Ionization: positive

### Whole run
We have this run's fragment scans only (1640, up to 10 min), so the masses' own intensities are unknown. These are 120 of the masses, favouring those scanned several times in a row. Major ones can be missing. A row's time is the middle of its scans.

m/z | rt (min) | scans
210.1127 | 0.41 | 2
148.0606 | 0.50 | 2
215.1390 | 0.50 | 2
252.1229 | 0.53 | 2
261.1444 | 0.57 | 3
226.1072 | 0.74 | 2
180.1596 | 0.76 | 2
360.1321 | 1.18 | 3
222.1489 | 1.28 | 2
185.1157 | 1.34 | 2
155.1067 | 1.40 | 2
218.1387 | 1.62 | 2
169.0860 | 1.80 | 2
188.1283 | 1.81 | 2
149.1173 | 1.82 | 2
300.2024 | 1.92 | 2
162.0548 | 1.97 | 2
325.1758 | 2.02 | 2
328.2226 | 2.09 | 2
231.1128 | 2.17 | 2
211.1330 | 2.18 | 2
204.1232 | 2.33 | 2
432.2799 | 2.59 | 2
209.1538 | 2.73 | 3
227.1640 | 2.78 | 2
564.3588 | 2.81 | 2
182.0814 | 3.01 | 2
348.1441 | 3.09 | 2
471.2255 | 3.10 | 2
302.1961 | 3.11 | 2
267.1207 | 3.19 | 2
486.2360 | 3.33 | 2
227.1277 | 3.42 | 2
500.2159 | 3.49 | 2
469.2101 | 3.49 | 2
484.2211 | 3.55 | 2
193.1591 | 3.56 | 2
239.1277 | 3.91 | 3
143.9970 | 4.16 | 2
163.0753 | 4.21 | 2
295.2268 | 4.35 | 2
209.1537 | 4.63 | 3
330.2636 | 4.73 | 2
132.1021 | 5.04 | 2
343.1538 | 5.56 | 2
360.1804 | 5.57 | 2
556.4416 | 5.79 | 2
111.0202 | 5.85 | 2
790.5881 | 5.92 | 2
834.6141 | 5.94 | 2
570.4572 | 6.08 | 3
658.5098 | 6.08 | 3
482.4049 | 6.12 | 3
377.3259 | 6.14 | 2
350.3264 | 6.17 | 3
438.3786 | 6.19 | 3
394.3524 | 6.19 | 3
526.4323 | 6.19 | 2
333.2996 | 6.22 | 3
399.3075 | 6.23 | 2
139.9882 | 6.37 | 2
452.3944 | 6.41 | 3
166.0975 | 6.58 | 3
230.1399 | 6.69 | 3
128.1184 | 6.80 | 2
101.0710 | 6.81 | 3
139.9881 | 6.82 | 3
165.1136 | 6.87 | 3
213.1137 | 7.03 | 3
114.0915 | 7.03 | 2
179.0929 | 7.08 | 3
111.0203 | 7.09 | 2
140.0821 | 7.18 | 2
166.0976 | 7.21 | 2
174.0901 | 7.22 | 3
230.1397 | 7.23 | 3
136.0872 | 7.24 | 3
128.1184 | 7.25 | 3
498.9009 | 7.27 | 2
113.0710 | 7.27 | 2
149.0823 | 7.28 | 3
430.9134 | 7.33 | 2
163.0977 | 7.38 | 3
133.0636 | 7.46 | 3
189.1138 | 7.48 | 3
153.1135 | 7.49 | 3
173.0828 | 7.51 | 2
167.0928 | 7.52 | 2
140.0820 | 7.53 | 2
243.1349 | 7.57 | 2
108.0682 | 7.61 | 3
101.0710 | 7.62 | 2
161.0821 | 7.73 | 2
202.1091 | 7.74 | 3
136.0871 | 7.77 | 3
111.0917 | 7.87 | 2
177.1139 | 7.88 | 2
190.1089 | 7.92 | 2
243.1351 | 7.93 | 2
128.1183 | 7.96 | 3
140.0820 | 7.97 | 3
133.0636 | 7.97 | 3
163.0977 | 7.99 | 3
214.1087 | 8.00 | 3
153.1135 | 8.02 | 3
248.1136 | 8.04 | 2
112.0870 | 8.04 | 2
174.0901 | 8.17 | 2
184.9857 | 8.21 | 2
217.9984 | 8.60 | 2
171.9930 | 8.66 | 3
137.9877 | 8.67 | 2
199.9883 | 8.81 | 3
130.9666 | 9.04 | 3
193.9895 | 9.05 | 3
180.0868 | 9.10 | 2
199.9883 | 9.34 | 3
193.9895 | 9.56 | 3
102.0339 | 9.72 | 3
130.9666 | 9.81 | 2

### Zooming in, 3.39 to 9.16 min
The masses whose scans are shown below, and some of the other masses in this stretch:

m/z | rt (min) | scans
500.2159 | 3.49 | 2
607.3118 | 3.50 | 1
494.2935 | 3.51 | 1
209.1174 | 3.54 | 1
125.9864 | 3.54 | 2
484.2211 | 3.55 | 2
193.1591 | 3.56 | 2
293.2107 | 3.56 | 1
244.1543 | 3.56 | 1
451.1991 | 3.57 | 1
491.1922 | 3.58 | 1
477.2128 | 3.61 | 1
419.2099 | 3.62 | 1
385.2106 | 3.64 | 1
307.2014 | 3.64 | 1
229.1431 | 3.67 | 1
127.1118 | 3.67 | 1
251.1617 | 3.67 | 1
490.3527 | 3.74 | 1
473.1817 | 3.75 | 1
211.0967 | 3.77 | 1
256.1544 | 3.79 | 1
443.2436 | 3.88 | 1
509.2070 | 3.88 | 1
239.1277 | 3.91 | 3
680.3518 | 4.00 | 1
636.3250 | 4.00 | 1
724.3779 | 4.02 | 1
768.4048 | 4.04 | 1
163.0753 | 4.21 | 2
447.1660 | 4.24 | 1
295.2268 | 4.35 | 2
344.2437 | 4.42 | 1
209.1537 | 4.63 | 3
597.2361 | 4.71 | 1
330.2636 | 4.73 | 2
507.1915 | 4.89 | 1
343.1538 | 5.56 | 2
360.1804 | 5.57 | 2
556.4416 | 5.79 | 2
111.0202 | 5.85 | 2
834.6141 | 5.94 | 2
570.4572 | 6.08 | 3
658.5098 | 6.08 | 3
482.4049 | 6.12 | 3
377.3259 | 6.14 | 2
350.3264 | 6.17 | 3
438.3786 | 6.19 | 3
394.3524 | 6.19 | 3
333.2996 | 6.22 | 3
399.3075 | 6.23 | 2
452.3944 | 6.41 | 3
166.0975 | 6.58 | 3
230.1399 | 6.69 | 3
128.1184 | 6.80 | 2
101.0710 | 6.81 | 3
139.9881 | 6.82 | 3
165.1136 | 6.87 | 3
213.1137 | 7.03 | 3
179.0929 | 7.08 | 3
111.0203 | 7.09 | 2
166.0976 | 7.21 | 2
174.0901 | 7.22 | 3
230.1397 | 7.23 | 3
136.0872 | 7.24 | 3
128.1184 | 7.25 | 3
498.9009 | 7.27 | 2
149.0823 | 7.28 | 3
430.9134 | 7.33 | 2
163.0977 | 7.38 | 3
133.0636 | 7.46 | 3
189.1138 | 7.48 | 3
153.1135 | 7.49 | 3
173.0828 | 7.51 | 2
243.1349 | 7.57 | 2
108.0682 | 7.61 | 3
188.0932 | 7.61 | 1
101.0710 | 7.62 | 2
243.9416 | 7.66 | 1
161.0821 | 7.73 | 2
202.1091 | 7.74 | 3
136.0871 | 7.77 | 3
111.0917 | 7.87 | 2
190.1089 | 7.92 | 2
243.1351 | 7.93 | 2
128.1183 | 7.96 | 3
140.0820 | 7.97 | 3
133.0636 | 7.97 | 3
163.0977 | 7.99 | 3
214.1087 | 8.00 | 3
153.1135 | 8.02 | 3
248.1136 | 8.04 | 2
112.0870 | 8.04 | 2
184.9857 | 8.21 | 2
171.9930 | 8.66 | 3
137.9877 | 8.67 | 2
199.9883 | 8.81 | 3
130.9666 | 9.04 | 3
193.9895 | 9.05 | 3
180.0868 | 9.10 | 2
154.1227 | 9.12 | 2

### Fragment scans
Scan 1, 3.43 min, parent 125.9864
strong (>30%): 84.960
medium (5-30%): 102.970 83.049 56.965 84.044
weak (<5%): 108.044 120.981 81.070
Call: Reads as calcium adduct ion (CaC3H4NO2+).

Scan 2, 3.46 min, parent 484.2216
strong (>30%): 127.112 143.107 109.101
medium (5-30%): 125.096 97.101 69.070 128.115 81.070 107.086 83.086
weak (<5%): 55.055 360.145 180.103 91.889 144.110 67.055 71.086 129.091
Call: Low-mass fragments fit 143.107 C8H15O2+, 127.112 C8H15O+, 125.096 C8H13O+, 109.101 C8H13+, 107.086 C8H11+, 97.101 C7H13+, 83.086 C6H11+, 81.070 C6H9+, 69.070 C5H9+. Formula: undetermined. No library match.

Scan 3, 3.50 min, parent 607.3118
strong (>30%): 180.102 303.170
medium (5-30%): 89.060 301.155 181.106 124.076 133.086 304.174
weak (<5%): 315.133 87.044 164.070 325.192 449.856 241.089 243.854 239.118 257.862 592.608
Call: Best ion formula, uncertain: C33H43N4O7+.
Fragment ions: 124.076 C7H10NO+; 180.102 C10H14NO2+; 301.155 C17H21N2O3+; 303.170 C17H23N2O3+

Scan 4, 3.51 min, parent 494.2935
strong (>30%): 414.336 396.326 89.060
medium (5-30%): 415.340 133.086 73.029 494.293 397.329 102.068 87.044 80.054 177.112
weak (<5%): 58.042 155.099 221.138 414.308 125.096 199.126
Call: Ion C27H44NO5S+, likely [M+H]+ of C27H43NO5S; structure open.
Fragment ions: 73.029 C3H5O2+; 87.044 C4H7O2+; 396.326 C27H42NO+ (loss of H2O4S); 414.336 C27H44NO2+ (loss of SO3); 494.293 precursor

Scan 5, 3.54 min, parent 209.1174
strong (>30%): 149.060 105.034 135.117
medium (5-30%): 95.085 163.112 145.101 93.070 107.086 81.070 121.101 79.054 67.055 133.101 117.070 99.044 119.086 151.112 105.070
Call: Ion C12H17O3+, likely [M+H]+ of C12H16O3; structure open.
Fragment ions: 67.055 C5H7+; 79.054 C6H7+; 81.070 C6H9+; 93.070 C7H9+; 95.085 C7H11+; 99.044 C5H7O2+; 105.034 C7H5O+; 105.070 C8H9+; 107.086 C8H11+; 117.070 C9H9+ (loss of C3H8O3); 119.086 C9H11+ (loss of C3H6O3); 121.101 C9H13+ (loss of C3H4O3); 133.101 C10H13+ (loss of C2H4O3); 135.117 C10H15+ (loss of C2H2O3); 145.101 C11H13+ (loss of CH2O2 + H2O); 149.060 C9H9O2+ (loss of C3H8O); 151.112 C10H15O+ (loss of C2H2O2); 163.112 C11H15O+ (loss of CH2O2)

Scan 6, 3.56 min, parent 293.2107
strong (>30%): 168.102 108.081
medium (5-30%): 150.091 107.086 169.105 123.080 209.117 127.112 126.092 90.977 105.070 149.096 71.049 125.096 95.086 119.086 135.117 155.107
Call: Ion C18H29O3+, likely [M+H]+ of C18H28O3; structure open. Much of the strong signal is not assigned to this ion.

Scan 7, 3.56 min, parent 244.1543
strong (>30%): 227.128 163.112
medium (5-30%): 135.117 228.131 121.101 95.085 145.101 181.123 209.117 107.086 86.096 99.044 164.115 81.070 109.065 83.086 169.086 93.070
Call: Composition C12H22NO4+; not identified further.
Fragment ions: 81.070 C6H9+; 83.086 C6H11+; 93.070 C7H9+; 95.085 C7H11+; 99.044 C5H7O2+; 107.086 C8H11+; 109.065 C7H9O+; 121.101 C9H13+; 135.117 C10H15+; 145.101 C11H13+; 163.112 C11H15O+; 169.086 C9H13O3+ (loss of C3H9NO); 181.123 C11H17O2+ (loss of CH5NO2); 209.117 C12H17O3+ (loss of H2O + NH3); 227.128 C12H19O4+ (loss of NH3)

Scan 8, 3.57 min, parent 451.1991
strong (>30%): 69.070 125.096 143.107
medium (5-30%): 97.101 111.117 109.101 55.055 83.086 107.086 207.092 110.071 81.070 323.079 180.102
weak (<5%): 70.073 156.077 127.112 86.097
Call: Low-mass fragments fit 143.107 C8H15O2+, 125.096 C8H13O+, 111.117 C8H15+, 110.071 C5H8N3+, 109.101 C8H13+, 107.086 C8H11+, 97.101 C7H13+, 83.086 C6H11+, 81.070 C6H9+, 69.070 C5H9+, 55.055 C4H7+. Formula: undetermined. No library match.

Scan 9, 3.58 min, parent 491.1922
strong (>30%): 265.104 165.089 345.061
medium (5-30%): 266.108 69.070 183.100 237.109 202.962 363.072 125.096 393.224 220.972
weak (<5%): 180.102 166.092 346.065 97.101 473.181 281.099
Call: Best ion formula, uncertain: C20H36NaO10S+.
Fragment ions: 69.070 C5H9+; 125.096 C8H13O+; 165.089 C8H14NaO2+; 183.100 C8H16NaO3+; 202.962 C4H4NaO6S+; 220.972 C4H6NaO7S+; 237.109 C11H18NaO4+; 345.061 C12H18NaO8S+; 363.072 C12H20NaO9S+; 393.224 C20H34NaO6+ (loss of H2O4S)

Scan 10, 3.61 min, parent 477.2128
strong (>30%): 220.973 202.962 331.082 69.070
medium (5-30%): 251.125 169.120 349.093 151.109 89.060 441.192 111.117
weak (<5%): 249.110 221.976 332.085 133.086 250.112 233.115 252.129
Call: Ion C20H38NaO9S+, likely [M+Na]+ of C20H38O9S; structure open. Likely class: Fatty Acyls.
Fragment ions: 69.070 C5H9+; 89.060 C4H9O2+; 111.117 C8H15+; 151.109 C8H16NaO+; 169.120 C8H18NaO2+; 202.962 C4H4NaO6S+; 220.973 C4H6NaO7S+; 251.125 C12H20NaO4+; 331.082 C12H20NaO7S+; 349.093 C12H22NaO8S+

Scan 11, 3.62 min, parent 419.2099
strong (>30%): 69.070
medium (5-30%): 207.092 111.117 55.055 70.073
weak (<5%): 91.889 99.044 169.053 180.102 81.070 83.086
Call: Low-mass fragments fit 111.117 C8H15+, 69.070 C5H9+, 55.055 C4H7+. Formula: undetermined. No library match.

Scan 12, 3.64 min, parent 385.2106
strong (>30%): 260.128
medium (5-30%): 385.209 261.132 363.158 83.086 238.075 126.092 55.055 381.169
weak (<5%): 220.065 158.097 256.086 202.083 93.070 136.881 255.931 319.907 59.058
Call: Best ion formula, uncertain: C20H30N2NaO4+. This ion alone may not settle the call.
Fragment ions: 55.055 C4H7+; 83.086 C6H11+; 126.092 C7H12NO+; 158.097 C11H12N+; 260.128 C15H18NO3+; 385.209 precursor

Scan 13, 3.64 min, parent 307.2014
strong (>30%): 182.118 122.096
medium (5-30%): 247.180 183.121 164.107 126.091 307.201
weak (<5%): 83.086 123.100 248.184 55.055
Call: Best ion formula, uncertain: C17H27N2O3+.
Fragment ions: 83.086 C6H11+; 122.096 C8H12N+; 126.091 C7H12NO+; 164.107 C10H14NO+; 182.118 C10H16NO2+; 247.180 C15H23N2O+ (loss of C2H4O2); 307.201 precursor

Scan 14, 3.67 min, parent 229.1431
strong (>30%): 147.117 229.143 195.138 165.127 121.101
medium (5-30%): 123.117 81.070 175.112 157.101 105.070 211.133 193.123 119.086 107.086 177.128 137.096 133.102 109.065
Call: [M+H]+ of C12H20O4. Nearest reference: FA 12:2;O2; the fit is partial. The places of the oxygens and of any double bond are not determined.
Fragment ions: 81.070 C6H9+; 105.070 C8H9+; 107.086 C8H11+; 109.065 C7H9O+; 119.086 C9H11+; 121.101 C9H13+; 123.117 C9H15+; 133.102 C10H13+; 147.117 C11H15+; 157.101 C12H13+; 165.127 C11H17O+ (loss of CH2O2 + H2O); 175.112 C12H15O+ (loss of 3 H2O); 193.123 C12H17O2+ (loss of 2 H2O); 229.143 precursor

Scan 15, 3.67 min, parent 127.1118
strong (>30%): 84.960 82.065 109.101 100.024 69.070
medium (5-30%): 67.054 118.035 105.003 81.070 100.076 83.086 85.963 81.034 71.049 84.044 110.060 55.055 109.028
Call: Ion C8H15O+, likely [M+H]+ of C8H14O; structure open. Much of the strong signal is not assigned to this ion.

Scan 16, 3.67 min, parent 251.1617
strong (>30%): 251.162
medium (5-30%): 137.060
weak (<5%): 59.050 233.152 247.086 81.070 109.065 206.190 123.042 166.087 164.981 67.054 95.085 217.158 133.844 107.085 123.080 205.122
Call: Neutral losses: H2O to 233.152. Low-mass fragments fit 95.085 C7H11+, 81.070 C6H9+, 67.054 C5H7+, 59.050 C3H7O+. Ranked ion formulas (unconfirmed): C13H24NaO3+ 0.14. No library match.

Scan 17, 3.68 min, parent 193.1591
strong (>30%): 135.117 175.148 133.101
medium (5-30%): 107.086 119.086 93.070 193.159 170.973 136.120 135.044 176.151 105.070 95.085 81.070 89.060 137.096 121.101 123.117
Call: Ion C13H21O+, likely [M+H]+ of C13H20O; structure open.
Fragment ions: 81.070 C6H9+; 93.070 C7H9+; 95.085 C7H11+ (loss of C6H10O); 105.070 C8H9+ (loss of C5H12O); 107.086 C8H11+ (loss of C5H10O); 119.086 C9H11+ (loss of C4H10O); 121.101 C9H13+ (loss of C4H8O); 123.117 C9H15+ (loss of C4H6O); 133.101 C10H13+ (loss of C3H8O); 135.117 C10H15+ (loss of C3H6O); 137.096 C9H13O+ (loss of C4H8); 175.148 C13H19+ (loss of H2O); 193.159 precursor
Ranked candidates for C13H20O [M+H]+: Ionone, CC(=O)C=CC1C(C)=CCCC1(C)C (10%); 1-(3-methyl-6-prop-1-en-2-ylcyclohex-2-en-1-yl)propan-2-one, C=C(C)C1CCC(C)=CC1CC(C)=O (5%); pseudoionone, CC(=O)C=CC=C(C)CCC=C(C)C (4%); not listed (81%)

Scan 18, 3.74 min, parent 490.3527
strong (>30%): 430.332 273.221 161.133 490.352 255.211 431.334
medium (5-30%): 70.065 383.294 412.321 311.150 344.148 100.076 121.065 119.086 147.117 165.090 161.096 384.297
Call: Composition C29H48NO5+; not identified further.
Fragment ions: 70.065 C4H8N+; 100.076 C5H10NO+; 119.086 C9H11+; 121.065 C8H9O+; 147.117 C11H15+; 161.096 C11H13O+; 161.133 C12H17+; 255.211 C19H27+; 273.221 C19H29O+; 383.294 C26H39O2+; 412.321 C27H42NO2+ (loss of C2H6O3); 430.332 C27H44NO3+ (loss of C2H4O2); 490.352 precursor

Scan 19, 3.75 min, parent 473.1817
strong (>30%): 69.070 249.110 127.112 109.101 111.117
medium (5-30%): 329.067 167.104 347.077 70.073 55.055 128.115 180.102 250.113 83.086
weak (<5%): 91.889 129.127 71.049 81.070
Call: Ion C20H34NaO9S+, likely [M+Na]+ of C20H34O9S; structure open.
Fragment ions: 55.055 C4H7+; 69.070 C5H9+; 71.049 C4H7O+; 83.086 C6H11+; 109.101 C8H13+; 111.117 C8H15+; 127.112 C8H15O+; 129.127 C8H17O+; 167.104 C8H16NaO2+; 249.110 C12H18NaO4+; 329.067 C12H18NaO7S+; 347.077 C12H20NaO8S+

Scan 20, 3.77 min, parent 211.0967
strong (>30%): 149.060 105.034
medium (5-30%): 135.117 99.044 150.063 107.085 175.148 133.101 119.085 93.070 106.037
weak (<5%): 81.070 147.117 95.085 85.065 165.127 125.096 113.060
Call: Ion C11H15O4+, likely [M+H]+ of C11H14O4; structure open.
Fragment ions: 81.070 C6H9+; 85.065 C5H9O+; 93.070 C7H9+; 95.085 C7H11+; 99.044 C5H7O2+; 105.034 C7H5O+; 107.085 C8H11+; 119.085 C9H11+ (loss of C2H4O4); 125.096 C8H13O+ (loss of C3H2O3); 133.101 C10H13+ (loss of CH2O4); 149.060 C9H9O2+ (loss of C2H6O2)
Ranked candidates for C11H14O4 [M+H]+: 2-(2-Hydroxyethoxy)ethyl benzoate, O=C(OCCOCCO)c1ccccc1 (37%); not listed (63%)

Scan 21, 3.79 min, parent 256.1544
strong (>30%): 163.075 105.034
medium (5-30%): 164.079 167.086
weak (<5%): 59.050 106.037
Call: Composition C13H22NO4+; not identified further.
Fragment ions: 59.050 C3H7O+; 105.034 C7H5O+; 163.075 C10H11O2+; 167.086 C13H11+

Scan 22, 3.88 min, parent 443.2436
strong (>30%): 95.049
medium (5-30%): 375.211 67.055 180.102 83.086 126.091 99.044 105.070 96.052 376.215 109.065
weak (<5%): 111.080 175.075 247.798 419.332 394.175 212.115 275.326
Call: Best ion formula, uncertain: C26H35O6+. This scan alone may not settle the call.
Fragment ions: 67.055 C5H7+; 83.086 C6H11+; 95.049 C6H7O+; 99.044 C5H7O2+; 105.070 C8H9+; 109.065 C7H9O+; 111.080 C7H11O+; 175.075 C11H11O2+

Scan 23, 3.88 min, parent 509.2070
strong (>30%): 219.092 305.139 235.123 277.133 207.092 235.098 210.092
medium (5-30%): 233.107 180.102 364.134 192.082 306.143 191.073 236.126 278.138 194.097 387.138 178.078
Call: Formula: undetermined. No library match.

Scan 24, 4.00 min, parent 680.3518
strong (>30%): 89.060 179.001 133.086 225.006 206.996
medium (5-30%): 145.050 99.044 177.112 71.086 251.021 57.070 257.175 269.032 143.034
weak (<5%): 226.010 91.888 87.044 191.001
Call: Low-mass fragments fit 145.050 C6H9O4+, 143.034 C6H7O4+, 133.086 C6H13O3+, 99.044 C5H7O2+, 89.060 C4H9O2+, 71.086 C5H11+, 57.070 C4H9+. Commonly read as 133.086 (polyethylene glycol unit), 89.060 (polyethylene glycol unit), though other structures fit. Ranked ion formulas (unconfirmed): C32H55KN3O10+ 0.26. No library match.

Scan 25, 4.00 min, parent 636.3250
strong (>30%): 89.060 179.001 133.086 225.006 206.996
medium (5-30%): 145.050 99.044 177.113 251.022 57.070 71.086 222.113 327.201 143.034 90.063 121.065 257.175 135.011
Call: Low-mass fragments fit 145.050 C6H9O4+, 143.034 C6H7O4+, 133.086 C6H13O3+, 121.065 C8H9O+, 99.044 C5H7O2+, 89.060 C4H9O2+, 71.086 C5H11+, 57.070 C4H9+. Commonly read as 133.086 (polyethylene glycol unit), 89.060 (polyethylene glycol unit), though other structures fit. Formula: undetermined. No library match.

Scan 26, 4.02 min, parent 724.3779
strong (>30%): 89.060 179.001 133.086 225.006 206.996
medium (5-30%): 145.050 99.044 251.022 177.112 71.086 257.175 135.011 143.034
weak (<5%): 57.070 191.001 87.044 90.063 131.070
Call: Low-mass fragments fit 145.050 C6H9O4+, 143.034 C6H7O4+, 133.086 C6H13O3+, 99.044 C5H7O2+, 89.060 C4H9O2+, 71.086 C5H11+. Commonly read as 133.086 (polyethylene glycol unit), 89.060 (polyethylene glycol unit), though other structures fit. Ranked ion formulas (unconfirmed): C30H62NO16S+ 0.43. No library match.

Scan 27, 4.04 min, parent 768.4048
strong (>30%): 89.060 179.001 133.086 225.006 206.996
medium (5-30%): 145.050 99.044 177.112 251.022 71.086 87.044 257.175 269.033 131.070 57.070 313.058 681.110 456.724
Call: Low-mass fragments fit 145.050 C6H9O4+, 133.086 C6H13O3+, 131.070 C6H11O3+, 99.044 C5H7O2+, 89.060 C4H9O2+, 87.044 C4H7O2+, 71.086 C5H11+, 57.070 C4H9+. Commonly read as 133.086 (polyethylene glycol unit), 89.060 (polyethylene glycol unit), though other structures fit. Formula: undetermined. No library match.

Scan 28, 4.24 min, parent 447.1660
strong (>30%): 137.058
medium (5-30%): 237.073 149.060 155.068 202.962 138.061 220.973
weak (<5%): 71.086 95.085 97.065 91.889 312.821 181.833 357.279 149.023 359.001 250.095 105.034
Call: Ion C18H32NaO9S+, likely [M+Na]+ of C18H32O9S; structure open. This ion alone may not settle the call.
Fragment ions: 71.086 C5H11+; 137.058 C6H10NaO2+; 149.060 C9H9O2+; 155.068 C6H12NaO3+; 202.962 C4H4NaO6S+; 220.973 C4H6NaO7S+

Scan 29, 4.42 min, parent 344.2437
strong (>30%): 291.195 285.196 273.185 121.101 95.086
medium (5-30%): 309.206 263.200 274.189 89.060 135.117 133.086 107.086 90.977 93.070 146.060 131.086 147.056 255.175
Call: Ion C18H34NO5+, likely [M+NH4]+ of C18H30O5; structure open.
Fragment ions: 93.070 C7H9+; 95.086 C7H11+; 107.086 C8H11+; 121.101 C9H13+; 131.086 C10H11+; 135.117 C10H15+; 255.175 C18H23O+; 263.200 C17H27O2+; 273.185 C18H25O2+; 291.195 C18H27O3+ (loss of 2 H2O + NH3); 309.206 C18H29O4+ (loss of H2O + NH3)

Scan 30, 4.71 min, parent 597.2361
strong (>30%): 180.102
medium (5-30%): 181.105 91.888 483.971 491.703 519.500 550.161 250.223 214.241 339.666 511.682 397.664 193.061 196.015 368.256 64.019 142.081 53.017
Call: [M+Na]+ of C33H35FN2O6, probably para-Hydroxyatorvastatin, CC(C)c1c(C(=O)Nc2ccc(O)cc2)c(-c2ccccc2)c(-c2ccc(F)cc2)n1CCC(O)CC(O)CC(=O)O. This ion alone may not settle the call.
Fragment ions: 64.019 CH3FNO+; 180.102 C10H14NO2+

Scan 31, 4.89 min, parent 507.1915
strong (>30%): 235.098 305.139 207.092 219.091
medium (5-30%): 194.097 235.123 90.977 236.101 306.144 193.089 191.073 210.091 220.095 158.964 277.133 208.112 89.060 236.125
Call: Low-mass fragments fit 89.060 C4H9O2+. Formula: undetermined. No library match.

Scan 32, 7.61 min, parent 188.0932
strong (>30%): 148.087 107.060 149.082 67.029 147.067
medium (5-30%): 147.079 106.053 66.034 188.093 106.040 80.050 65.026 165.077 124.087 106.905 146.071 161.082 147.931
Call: Best ion formula, uncertain: C9H10N5+. The call may need more than this one scan.
Fragment ions: 66.034 C4H4N+; 67.029 C3H3N2+; 80.050 C5H6N+; 106.040 C5H4N3+ (loss of C4H6N2); 106.053 C6H6N2+•; 107.060 C6H7N2+ (loss of C3H3N3); 146.071 C8H8N3+ (loss of CH2N2); 147.067 C7H7N4+ (loss of C2H3N); 147.079 C8H9N3+•; 148.087 C8H10N3+ (loss of CN2); 149.082 C7H9N4+ (loss of C2HN); 161.082 C8H9N4+ (loss of HCN); 188.093 precursor

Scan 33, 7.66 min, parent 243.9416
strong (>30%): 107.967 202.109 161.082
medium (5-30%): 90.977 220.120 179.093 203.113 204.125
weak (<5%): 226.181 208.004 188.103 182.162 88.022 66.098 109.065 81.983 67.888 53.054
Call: Reads as salt cluster ion (C2H2NO7Na4+).

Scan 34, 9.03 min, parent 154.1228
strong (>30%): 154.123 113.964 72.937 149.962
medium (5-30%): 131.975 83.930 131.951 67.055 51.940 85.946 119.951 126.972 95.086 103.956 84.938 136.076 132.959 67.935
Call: Best ion formula, uncertain: C9H16NO+. This scan alone may not settle the call. Much of the strong signal is not assigned to this ion.

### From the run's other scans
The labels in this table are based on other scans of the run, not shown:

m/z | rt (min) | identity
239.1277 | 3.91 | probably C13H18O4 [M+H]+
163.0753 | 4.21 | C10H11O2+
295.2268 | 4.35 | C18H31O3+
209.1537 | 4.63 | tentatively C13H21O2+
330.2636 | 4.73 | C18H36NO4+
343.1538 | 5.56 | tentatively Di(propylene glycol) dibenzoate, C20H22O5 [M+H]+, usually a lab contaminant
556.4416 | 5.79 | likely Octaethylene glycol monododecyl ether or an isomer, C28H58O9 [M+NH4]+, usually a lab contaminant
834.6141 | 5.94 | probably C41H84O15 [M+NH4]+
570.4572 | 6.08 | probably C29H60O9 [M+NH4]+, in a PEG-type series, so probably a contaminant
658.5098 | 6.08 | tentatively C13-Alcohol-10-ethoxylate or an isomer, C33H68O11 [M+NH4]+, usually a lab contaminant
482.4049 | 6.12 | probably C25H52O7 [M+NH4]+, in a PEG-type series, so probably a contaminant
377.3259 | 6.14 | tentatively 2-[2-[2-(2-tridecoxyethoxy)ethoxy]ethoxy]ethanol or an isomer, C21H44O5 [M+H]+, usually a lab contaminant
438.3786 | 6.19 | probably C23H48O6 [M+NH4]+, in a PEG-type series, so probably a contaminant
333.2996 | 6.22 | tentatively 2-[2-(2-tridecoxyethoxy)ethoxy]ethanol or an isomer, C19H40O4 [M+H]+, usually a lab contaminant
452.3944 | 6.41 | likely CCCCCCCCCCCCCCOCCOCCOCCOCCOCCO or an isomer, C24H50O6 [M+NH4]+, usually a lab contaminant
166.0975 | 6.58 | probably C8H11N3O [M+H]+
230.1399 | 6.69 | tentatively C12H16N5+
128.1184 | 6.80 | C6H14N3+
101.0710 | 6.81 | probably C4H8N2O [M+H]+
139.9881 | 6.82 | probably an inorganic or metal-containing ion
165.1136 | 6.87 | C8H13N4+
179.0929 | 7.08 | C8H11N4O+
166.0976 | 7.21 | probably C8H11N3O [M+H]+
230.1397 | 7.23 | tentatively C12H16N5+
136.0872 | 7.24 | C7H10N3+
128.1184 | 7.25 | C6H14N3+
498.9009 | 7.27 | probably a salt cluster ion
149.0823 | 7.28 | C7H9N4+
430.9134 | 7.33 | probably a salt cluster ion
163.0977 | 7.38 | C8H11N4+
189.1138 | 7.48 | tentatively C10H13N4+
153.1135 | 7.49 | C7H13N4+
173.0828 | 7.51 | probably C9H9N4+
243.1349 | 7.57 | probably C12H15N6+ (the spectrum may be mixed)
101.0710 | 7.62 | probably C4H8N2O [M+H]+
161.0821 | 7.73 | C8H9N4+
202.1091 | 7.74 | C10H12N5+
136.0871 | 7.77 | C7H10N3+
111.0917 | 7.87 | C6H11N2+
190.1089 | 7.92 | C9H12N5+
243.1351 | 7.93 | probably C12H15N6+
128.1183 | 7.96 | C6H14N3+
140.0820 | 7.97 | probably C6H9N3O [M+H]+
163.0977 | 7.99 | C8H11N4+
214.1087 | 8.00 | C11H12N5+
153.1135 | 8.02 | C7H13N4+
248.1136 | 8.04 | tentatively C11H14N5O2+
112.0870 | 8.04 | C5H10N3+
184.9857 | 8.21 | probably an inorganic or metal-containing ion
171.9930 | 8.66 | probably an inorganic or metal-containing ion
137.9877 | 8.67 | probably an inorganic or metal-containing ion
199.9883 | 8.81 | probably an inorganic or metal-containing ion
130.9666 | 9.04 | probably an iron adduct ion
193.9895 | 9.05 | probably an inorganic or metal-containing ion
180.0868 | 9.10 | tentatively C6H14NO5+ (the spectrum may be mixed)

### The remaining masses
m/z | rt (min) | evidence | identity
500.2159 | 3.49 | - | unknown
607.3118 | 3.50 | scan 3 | tentatively C33H43N4O7+
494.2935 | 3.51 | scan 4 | probably C27H43NO5S [M+H]+
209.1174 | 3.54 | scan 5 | probably C12H16O3 [M+H]+
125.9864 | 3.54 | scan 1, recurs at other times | probably a calcium adduct ion (perhaps background, or a peak's tail)
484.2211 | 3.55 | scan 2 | unknown
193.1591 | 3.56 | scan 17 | probably C13H20O [M+H]+
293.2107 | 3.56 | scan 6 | probably C18H28O3 [M+H]+ (the spectrum may be mixed)
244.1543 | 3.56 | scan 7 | C12H22NO4+
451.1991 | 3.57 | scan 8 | unknown
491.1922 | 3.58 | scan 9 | tentatively C20H36NaO10S+
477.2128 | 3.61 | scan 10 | probably C20H38O9S [M+Na]+
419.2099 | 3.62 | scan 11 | unknown
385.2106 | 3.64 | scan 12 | tentatively C20H30N2NaO4+
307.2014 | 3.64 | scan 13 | tentatively C17H27N2O3+
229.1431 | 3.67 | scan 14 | tentatively FA 12:2;O2 or an isomer, C12H20O4 [M+H]+
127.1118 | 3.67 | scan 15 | probably C8H14O [M+H]+ (the spectrum may be mixed)
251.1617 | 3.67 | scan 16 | unknown
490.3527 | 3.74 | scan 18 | C29H48NO5+
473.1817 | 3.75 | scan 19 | probably C20H34O9S [M+Na]+
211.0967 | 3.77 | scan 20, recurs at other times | probably C11H14O4 [M+H]+ (perhaps background, or a peak's tail)
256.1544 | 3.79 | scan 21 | C13H22NO4+
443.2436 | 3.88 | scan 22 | tentatively C26H35O6+
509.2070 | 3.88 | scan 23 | unknown
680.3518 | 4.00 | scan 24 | unknown
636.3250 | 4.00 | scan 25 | unknown
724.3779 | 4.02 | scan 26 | unknown
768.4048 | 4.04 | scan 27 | unknown
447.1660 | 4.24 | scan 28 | probably C18H32O9S [M+Na]+
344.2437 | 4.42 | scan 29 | probably C18H30O5 [M+NH4]+
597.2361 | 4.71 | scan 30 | likely para-Hydroxyatorvastatin, C33H35FN2O6 [M+Na]+
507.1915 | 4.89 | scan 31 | unknown
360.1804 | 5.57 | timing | probably [M+NH4]+ of the molecule that gives 343.1538 (tentatively Di(propylene glycol) dibenzoate), usually a lab contaminant
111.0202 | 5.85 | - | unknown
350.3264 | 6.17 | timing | probably [M+NH4]+ of the molecule that gives 333.2996 (tentatively 2-[2-(2-tridecoxyethoxy)ethoxy]ethanol or an isomer), usually a lab contaminant
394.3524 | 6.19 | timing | probably [M+NH4]+ of the molecule that gives 377.3259 (C21H44O5), usually a lab contaminant
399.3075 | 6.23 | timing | probably [M+Na]+ of the molecule that gives 377.3259 (C21H44O5), usually a lab contaminant
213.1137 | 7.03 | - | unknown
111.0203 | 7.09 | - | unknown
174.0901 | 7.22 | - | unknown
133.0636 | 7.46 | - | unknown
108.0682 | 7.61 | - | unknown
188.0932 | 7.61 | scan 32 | tentatively C9H10N5+
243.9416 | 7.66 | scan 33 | probably a salt cluster ion
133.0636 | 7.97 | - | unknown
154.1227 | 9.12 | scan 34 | tentatively C9H16NO+ (the spectrum may be mixed)

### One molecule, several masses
- At 5.56 min, 2 masses probably come from one molecule, tentatively Di(propylene glycol) dibenzoate (C20H22O5), usually a lab contaminant: 343.1538 [M+H]+ and 360.1804 [M+NH4]+.
- At 6.14 min, 3 masses probably come from one molecule, tentatively 2-[2-[2-(2-tridecoxyethoxy)ethoxy]ethoxy]ethanol or an isomer (C21H44O5), usually a lab contaminant: 377.3259 [M+H]+, 399.3075 [M+Na]+ and 394.3524 [M+NH4]+.
- At 6.22 min, 2 masses probably come from one molecule, tentatively 2-[2-(2-tridecoxyethoxy)ethoxy]ethanol or an isomer (C19H40O4), usually a lab contaminant: 333.2996 [M+H]+ and 350.3264 [M+NH4]+.